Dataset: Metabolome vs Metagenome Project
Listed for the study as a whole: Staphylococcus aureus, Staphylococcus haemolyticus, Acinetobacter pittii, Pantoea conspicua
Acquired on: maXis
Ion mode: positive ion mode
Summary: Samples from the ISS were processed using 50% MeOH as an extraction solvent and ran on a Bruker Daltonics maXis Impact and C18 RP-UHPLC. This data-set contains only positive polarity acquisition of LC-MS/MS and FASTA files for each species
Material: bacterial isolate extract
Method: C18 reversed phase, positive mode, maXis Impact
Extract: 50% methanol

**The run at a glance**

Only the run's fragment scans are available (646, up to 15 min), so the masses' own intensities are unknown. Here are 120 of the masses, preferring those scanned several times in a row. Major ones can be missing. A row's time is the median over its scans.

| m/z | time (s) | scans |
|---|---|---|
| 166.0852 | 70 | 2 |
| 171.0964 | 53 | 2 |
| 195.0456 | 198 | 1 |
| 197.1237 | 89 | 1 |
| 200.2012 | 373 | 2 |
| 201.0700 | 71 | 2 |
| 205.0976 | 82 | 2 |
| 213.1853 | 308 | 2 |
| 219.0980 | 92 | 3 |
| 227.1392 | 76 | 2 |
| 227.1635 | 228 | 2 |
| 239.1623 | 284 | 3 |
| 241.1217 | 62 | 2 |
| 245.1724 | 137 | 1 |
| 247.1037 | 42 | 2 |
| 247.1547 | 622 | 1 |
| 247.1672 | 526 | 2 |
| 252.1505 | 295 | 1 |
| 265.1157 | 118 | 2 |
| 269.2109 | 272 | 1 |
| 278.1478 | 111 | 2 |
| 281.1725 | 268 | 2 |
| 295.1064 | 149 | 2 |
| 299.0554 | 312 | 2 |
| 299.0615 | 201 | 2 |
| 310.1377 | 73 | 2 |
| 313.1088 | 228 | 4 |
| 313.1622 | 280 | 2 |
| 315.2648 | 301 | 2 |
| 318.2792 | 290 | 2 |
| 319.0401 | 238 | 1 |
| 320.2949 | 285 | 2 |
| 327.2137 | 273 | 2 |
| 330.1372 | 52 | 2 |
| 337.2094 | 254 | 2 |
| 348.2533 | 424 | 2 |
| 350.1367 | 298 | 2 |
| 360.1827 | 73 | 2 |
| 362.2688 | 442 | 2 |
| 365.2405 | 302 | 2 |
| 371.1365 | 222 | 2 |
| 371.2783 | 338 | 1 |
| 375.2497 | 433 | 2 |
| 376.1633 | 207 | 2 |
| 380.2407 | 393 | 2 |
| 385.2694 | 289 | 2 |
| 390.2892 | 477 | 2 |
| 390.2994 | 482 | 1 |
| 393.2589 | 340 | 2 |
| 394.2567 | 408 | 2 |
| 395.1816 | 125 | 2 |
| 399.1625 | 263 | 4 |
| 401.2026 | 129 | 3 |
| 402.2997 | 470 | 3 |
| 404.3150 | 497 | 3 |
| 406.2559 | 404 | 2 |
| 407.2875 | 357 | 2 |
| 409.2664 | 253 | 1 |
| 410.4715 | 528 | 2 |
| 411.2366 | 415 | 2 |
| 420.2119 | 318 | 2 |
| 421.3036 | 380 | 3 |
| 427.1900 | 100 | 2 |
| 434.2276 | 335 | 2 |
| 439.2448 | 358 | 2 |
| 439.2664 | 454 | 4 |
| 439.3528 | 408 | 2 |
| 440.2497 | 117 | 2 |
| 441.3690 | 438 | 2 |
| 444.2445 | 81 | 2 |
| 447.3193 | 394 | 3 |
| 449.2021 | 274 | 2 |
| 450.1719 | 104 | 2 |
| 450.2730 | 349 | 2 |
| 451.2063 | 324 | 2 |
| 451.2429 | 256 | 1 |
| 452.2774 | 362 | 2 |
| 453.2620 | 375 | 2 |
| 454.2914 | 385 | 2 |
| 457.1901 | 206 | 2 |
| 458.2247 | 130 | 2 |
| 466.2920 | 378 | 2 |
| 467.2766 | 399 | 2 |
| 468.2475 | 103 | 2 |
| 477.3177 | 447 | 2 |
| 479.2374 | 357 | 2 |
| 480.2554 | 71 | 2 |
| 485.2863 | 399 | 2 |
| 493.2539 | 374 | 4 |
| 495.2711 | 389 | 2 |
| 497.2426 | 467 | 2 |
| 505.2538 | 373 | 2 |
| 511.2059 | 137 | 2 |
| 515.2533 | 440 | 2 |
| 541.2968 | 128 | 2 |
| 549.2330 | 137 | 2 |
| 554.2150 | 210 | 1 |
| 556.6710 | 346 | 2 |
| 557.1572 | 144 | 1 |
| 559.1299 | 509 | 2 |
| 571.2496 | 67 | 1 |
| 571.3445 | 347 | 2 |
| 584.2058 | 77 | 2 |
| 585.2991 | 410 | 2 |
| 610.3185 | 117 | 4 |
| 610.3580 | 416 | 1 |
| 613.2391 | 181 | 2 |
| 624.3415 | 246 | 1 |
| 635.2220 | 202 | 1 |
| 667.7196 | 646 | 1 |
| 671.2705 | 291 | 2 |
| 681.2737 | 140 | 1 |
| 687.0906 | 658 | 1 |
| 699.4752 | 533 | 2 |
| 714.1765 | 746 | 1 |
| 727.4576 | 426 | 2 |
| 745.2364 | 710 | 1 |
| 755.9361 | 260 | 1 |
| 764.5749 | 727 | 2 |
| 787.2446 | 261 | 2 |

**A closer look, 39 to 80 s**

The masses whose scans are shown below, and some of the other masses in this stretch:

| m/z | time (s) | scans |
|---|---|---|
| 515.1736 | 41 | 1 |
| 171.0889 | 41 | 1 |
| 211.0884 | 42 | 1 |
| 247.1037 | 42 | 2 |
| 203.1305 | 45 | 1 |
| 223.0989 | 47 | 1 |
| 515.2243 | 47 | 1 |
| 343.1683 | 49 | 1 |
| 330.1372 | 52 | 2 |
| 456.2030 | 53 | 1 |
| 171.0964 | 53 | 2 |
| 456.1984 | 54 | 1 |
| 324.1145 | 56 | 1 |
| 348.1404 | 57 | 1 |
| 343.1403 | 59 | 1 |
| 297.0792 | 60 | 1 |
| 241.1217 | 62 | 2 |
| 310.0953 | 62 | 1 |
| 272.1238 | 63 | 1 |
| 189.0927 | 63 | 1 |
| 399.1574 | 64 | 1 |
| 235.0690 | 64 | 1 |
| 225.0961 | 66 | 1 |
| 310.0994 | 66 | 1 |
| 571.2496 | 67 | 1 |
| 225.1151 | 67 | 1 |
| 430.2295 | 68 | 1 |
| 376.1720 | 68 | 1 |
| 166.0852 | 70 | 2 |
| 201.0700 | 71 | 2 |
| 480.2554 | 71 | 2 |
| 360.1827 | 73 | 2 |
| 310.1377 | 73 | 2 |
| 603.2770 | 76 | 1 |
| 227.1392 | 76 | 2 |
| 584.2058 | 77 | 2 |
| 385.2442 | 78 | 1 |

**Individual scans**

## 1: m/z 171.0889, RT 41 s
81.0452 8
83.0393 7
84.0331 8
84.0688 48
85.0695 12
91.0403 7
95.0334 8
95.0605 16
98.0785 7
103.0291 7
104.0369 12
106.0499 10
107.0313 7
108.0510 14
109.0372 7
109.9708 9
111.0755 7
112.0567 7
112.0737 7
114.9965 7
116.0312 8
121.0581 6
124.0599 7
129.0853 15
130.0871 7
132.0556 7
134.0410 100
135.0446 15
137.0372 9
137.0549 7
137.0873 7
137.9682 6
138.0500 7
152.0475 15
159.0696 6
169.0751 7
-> Small ions: 106.0499 C3H8NO3+, 95.0605 C5H7N2+, 81.0452 C4H5N2+.

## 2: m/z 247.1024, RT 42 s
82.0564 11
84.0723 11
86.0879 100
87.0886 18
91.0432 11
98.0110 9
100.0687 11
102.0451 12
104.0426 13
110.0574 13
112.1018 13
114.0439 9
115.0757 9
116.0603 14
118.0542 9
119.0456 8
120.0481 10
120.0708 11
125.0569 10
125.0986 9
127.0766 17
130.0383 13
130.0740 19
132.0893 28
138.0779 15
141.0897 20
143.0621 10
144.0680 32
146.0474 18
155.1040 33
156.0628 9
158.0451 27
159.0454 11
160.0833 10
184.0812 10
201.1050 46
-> Unassigned.

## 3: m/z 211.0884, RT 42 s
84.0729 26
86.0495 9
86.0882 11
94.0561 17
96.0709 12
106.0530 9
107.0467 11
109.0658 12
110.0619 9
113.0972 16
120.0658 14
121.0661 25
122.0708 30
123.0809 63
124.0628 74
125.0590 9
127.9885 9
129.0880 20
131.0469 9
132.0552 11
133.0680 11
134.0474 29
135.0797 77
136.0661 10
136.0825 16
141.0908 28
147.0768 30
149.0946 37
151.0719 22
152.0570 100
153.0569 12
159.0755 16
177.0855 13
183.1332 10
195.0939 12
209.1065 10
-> Small ions: 123.0809 C8H11O+.

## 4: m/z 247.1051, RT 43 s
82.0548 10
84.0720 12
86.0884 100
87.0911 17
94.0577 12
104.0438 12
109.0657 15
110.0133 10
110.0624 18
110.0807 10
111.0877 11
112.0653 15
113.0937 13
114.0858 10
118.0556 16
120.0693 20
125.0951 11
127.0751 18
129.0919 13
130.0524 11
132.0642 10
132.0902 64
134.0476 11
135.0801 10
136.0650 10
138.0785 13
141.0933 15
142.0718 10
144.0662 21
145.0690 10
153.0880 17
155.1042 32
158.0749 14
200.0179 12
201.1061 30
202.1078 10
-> Small ions: 144.0662 C6H10NO3+.

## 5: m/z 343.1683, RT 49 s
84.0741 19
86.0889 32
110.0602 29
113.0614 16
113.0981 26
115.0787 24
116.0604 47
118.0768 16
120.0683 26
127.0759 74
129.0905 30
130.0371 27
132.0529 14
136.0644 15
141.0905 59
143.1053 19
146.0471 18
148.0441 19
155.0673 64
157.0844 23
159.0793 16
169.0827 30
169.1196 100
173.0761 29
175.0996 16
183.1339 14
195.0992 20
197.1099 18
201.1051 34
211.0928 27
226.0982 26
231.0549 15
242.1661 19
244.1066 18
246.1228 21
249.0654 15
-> Mass differences fit C6H10O4 to 197.1099. Small ions: 127.0759 C7H11O2+, 110.0602 C6H8NO+.

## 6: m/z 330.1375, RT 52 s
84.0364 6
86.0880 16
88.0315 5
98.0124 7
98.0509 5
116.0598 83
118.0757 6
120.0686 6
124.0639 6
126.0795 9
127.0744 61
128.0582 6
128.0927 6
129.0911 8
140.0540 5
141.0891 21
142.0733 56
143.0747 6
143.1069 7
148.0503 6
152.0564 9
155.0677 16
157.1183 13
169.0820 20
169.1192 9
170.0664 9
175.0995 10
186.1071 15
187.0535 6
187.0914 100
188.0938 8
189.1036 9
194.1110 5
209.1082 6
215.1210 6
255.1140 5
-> Small ions: 143.1069 C8H15O2+, 129.0911 C7H13O2+.

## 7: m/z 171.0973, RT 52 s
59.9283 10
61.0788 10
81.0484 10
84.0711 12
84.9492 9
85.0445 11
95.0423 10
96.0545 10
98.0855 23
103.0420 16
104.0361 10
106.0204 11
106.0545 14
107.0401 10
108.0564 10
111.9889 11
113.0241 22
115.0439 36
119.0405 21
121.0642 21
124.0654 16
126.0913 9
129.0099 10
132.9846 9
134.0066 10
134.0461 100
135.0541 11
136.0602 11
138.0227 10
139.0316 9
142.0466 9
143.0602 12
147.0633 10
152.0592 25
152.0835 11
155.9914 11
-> Mass differences fit H2O + NH3 to 136.0602.

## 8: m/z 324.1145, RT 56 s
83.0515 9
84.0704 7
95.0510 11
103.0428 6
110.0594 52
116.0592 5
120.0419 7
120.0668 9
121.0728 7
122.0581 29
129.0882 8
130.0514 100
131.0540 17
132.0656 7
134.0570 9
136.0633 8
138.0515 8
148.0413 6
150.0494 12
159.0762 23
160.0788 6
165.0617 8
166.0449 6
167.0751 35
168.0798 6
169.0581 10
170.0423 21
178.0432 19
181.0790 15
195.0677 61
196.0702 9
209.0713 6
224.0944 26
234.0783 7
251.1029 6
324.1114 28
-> Small ions: 159.0762 C6H11N2O3+.

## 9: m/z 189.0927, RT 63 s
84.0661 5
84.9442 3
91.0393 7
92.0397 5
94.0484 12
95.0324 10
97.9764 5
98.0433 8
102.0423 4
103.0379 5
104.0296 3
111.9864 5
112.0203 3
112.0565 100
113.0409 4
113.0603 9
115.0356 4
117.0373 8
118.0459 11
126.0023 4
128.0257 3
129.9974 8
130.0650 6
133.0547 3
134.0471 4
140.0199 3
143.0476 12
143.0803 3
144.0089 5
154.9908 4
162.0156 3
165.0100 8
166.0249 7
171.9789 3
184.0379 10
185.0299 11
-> Unassigned.

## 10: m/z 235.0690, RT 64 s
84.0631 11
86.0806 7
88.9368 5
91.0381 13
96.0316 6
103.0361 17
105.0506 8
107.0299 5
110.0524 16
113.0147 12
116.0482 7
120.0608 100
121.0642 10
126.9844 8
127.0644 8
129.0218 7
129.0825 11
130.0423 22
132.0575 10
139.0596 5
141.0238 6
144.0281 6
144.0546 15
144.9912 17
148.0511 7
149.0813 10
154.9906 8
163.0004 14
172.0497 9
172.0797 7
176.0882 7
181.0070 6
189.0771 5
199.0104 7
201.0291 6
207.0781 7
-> Small ions: 144.0546 C8H6N3+, 91.0381 C3H7O3+.

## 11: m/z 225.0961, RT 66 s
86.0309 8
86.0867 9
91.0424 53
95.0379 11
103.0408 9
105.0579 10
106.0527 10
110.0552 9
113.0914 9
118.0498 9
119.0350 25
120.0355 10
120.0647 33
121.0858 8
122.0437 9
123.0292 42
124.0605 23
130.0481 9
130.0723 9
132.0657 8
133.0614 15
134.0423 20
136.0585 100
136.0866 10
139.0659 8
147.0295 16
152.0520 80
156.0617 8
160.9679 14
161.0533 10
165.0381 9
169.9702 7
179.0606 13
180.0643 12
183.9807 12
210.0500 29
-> Small ions: 132.0657 C5H10NO3+, 121.0858 C5H13O3+, 120.0647 C4H10NO3+, 118.0498 C4H8NO3+.

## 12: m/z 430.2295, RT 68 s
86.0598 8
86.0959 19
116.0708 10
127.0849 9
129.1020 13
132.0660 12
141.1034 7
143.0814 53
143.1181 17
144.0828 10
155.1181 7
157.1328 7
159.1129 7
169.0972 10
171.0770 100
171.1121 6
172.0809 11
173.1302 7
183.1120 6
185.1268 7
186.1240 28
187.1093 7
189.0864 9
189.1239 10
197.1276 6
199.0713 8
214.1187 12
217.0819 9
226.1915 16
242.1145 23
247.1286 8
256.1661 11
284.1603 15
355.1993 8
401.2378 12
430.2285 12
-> Best ion formula, uncertain: C18H32N5O7+.
Peaks:
  430.2285: precursor
  284.1603: C13H22N3O4+
  256.1661: C12H22N3O3+
  247.1286: C10H19N2O5+
  226.1915: C12H24N3O+
  217.0819: C8H13N2O5+
  214.1187: C9H16N3O3+
  199.0713: C8H11N2O4+
  197.1276: C10H17N2O2+
  189.1239: C8H17N2O3+
  189.0864: C7H13N2O4+
  186.1240: C8H16N3O2+
  183.1120: C9H15N2O2+
  171.1121: C8H15N2O2+
  171.0770: C7H11N2O3+
  169.0972: C8H13N2O2+
  159.1129: C7H15N2O2+
  157.1328: C8H17N2O+
  155.1181: C8H15N2O+
  143.1181: C7H15N2O+
  143.0814: C6H11N2O2+
  132.0660: C5H10NO3+
  129.1020: C6H13N2O+
  116.0708: C5H10NO2+
  86.0959: C5H12N+
  86.0598: C4H8NO+

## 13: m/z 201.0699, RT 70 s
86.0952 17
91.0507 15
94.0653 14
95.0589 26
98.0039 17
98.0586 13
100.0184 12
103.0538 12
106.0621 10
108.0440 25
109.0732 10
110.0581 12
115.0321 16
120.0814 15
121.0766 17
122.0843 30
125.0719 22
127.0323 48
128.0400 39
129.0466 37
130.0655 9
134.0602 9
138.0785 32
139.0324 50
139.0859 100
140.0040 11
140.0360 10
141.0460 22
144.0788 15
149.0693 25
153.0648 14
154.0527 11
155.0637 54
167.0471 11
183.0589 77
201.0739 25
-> C8H13N2O2S+; most likely C8H12N2O2S as [M+H]+. No structure assigned.
Peaks:
  183.0589: C8H11N2OS+ (loss of H2O)
  155.0637: C7H11N2S+ (loss of CH2O2)
  153.0648: C7H9N2O2+ (loss of CH4S)
  140.0040: C5H4N2OS+•
  139.0859: C7H11N2O+ (loss of CH2OS)
  139.0324: C6H7N2S+ (loss of C2H6O2)
  138.0785: C7H10N2O+•
  134.0602: C8H8NO+
  127.0323: C5H7N2S+ (loss of C3H6O2)
  122.0843: C7H10N2+•
  121.0766: C7H9N2+ (loss of CH4O2S)
  120.0814: C8H10N+ (loss of H3NO2S)
  115.0321: C4H7N2S+ (loss of C4H6O2)
  108.0440: C6H6NO+ (loss of C2H7NOS)
  103.0538: C8H7+
  94.0653: C6H8N+
  91.0507: C2H7N2O2+

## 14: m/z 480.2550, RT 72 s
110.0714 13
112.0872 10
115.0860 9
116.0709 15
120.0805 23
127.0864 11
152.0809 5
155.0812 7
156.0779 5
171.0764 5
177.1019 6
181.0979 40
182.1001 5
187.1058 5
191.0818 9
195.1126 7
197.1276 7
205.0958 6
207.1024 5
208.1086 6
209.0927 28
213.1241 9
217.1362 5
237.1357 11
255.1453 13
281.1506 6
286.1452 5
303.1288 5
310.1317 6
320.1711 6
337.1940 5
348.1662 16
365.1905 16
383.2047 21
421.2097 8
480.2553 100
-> Small ions: 152.0809 C7H10N3O+, 120.0805 C8H10N+, 116.0709 C5H10NO2+, 115.0860 C5H11N2O+. Candidate ion formulas, none certain: C20H38N3O10+ 0.14.

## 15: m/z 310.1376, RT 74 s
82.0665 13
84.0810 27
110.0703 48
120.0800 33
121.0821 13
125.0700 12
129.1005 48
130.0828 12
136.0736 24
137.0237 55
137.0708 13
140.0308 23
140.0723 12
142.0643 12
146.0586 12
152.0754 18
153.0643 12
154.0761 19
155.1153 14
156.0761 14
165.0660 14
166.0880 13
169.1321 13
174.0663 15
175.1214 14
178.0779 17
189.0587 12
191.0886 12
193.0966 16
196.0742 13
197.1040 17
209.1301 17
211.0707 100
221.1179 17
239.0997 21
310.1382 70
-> Small ions: 156.0761 C6H10N3O2+, 142.0643 C10H8N+, 120.0800 C8H10N+, 110.0703 C5H8N3+, 84.0810 C5H10N+.

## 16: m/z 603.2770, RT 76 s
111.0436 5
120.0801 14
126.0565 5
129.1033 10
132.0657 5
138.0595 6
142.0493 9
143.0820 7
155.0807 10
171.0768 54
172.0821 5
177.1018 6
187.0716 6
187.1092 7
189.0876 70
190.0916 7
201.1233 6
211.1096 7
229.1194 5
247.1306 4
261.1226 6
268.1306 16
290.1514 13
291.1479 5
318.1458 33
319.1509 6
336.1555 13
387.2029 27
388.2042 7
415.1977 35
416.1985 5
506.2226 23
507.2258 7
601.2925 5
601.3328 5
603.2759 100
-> Small ions: 142.0493 C6H8NO3+, 132.0657 C5H10NO3+, 120.0801 C8H10N+.

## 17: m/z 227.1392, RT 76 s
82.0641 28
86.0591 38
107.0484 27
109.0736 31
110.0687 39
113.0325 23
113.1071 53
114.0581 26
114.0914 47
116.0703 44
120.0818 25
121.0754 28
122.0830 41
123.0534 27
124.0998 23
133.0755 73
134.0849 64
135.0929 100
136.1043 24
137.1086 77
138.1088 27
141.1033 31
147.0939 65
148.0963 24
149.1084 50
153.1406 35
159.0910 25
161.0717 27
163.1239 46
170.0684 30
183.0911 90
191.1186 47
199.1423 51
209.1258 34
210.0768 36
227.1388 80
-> Best ion formula, uncertain: C11H19N2O3+.

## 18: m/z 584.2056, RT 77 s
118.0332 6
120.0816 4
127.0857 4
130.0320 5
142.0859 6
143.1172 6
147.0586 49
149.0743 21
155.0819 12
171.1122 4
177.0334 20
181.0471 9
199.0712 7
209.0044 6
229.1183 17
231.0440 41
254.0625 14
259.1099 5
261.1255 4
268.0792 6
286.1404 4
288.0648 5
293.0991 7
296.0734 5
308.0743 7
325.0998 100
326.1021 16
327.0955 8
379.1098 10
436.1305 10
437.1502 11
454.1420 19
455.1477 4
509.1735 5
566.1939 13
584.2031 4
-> Best ion formula, uncertain: C21H38N5O10S2+.
Peaks:
  584.2031: precursor
  566.1939: C21H36N5O9S2+ (loss of H2O)
  509.1735: C19H33N4O8S2+ (loss of C2H5NO2)
  454.1420: C15H28N5O7S2+
  229.1183: C10H17N2O4+
  199.0712: C8H11N2O4+
  181.0471: C5H13N2OS2+
  171.1122: C8H15N2O2+
  155.0819: C7H11N2O2+
  149.0743: C5H13N2OS+
  147.0586: C5H11N2OS+
  143.1172: C7H15N2O+
  142.0859: C7H12NO2+
  130.0320: C5H8NOS+
  127.0857: C6H11N2O+
  120.0816: C8H10N+

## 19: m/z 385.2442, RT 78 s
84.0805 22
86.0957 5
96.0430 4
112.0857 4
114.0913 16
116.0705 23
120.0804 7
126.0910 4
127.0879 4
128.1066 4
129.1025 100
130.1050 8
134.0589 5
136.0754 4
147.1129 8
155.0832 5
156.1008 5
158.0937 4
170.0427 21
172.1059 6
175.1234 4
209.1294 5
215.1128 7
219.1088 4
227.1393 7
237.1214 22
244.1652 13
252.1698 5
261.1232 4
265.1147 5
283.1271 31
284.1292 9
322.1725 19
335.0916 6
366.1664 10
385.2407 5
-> Best ion formula, uncertain: C18H33N4O5+.
Peaks:
  385.2407: precursor
  283.1271: C13H19N2O5+
  252.1698: C13H22N3O2+
  244.1652: C11H22N3O3+
  227.1393: C11H19N2O3+
  215.1128: C8H15N4O3+
  209.1294: C11H17N2O2+
  170.0427: C5H6N4O3+•
  147.1129: C6H15N2O2+
  129.1025: C6H13N2O+
  120.0804: C8H10N+
  116.0705: C5H10NO2+
  114.0913: C6H12NO+
  86.0957: C5H12N+
  84.0805: C5H10N+

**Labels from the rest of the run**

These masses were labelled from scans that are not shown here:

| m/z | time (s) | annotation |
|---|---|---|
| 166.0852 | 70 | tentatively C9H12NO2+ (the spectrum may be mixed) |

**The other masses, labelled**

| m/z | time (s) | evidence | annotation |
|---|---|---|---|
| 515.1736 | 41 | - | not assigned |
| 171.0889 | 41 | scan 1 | not assigned |
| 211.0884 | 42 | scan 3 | not assigned |
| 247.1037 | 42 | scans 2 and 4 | not assigned |
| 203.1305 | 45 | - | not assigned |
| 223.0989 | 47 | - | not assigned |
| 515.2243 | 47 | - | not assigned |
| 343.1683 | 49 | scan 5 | not assigned |
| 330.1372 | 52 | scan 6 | not assigned |
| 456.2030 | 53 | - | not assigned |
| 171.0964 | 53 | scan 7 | not assigned |
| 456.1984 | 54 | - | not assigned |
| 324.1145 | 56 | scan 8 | not assigned |
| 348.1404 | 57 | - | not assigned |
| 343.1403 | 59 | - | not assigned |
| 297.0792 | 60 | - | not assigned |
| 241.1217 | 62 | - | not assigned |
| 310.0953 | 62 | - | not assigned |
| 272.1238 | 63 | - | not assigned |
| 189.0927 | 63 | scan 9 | not assigned |
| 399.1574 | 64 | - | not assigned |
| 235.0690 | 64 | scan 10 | not assigned |
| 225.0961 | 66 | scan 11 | not assigned |
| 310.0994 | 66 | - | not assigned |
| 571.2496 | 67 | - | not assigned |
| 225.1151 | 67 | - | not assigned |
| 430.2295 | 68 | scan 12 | tentatively C18H32N5O7+ |
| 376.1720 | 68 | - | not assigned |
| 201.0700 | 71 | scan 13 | probably C8H12N2O2S [M+H]+ |
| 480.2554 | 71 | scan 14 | not assigned |
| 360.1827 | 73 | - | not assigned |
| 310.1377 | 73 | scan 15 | not assigned |
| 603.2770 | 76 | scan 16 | not assigned |
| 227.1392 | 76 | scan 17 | tentatively C11H19N2O3+ |
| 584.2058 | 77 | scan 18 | tentatively C21H38N5O10S2+ |
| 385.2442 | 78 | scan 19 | tentatively C18H33N4O5+ |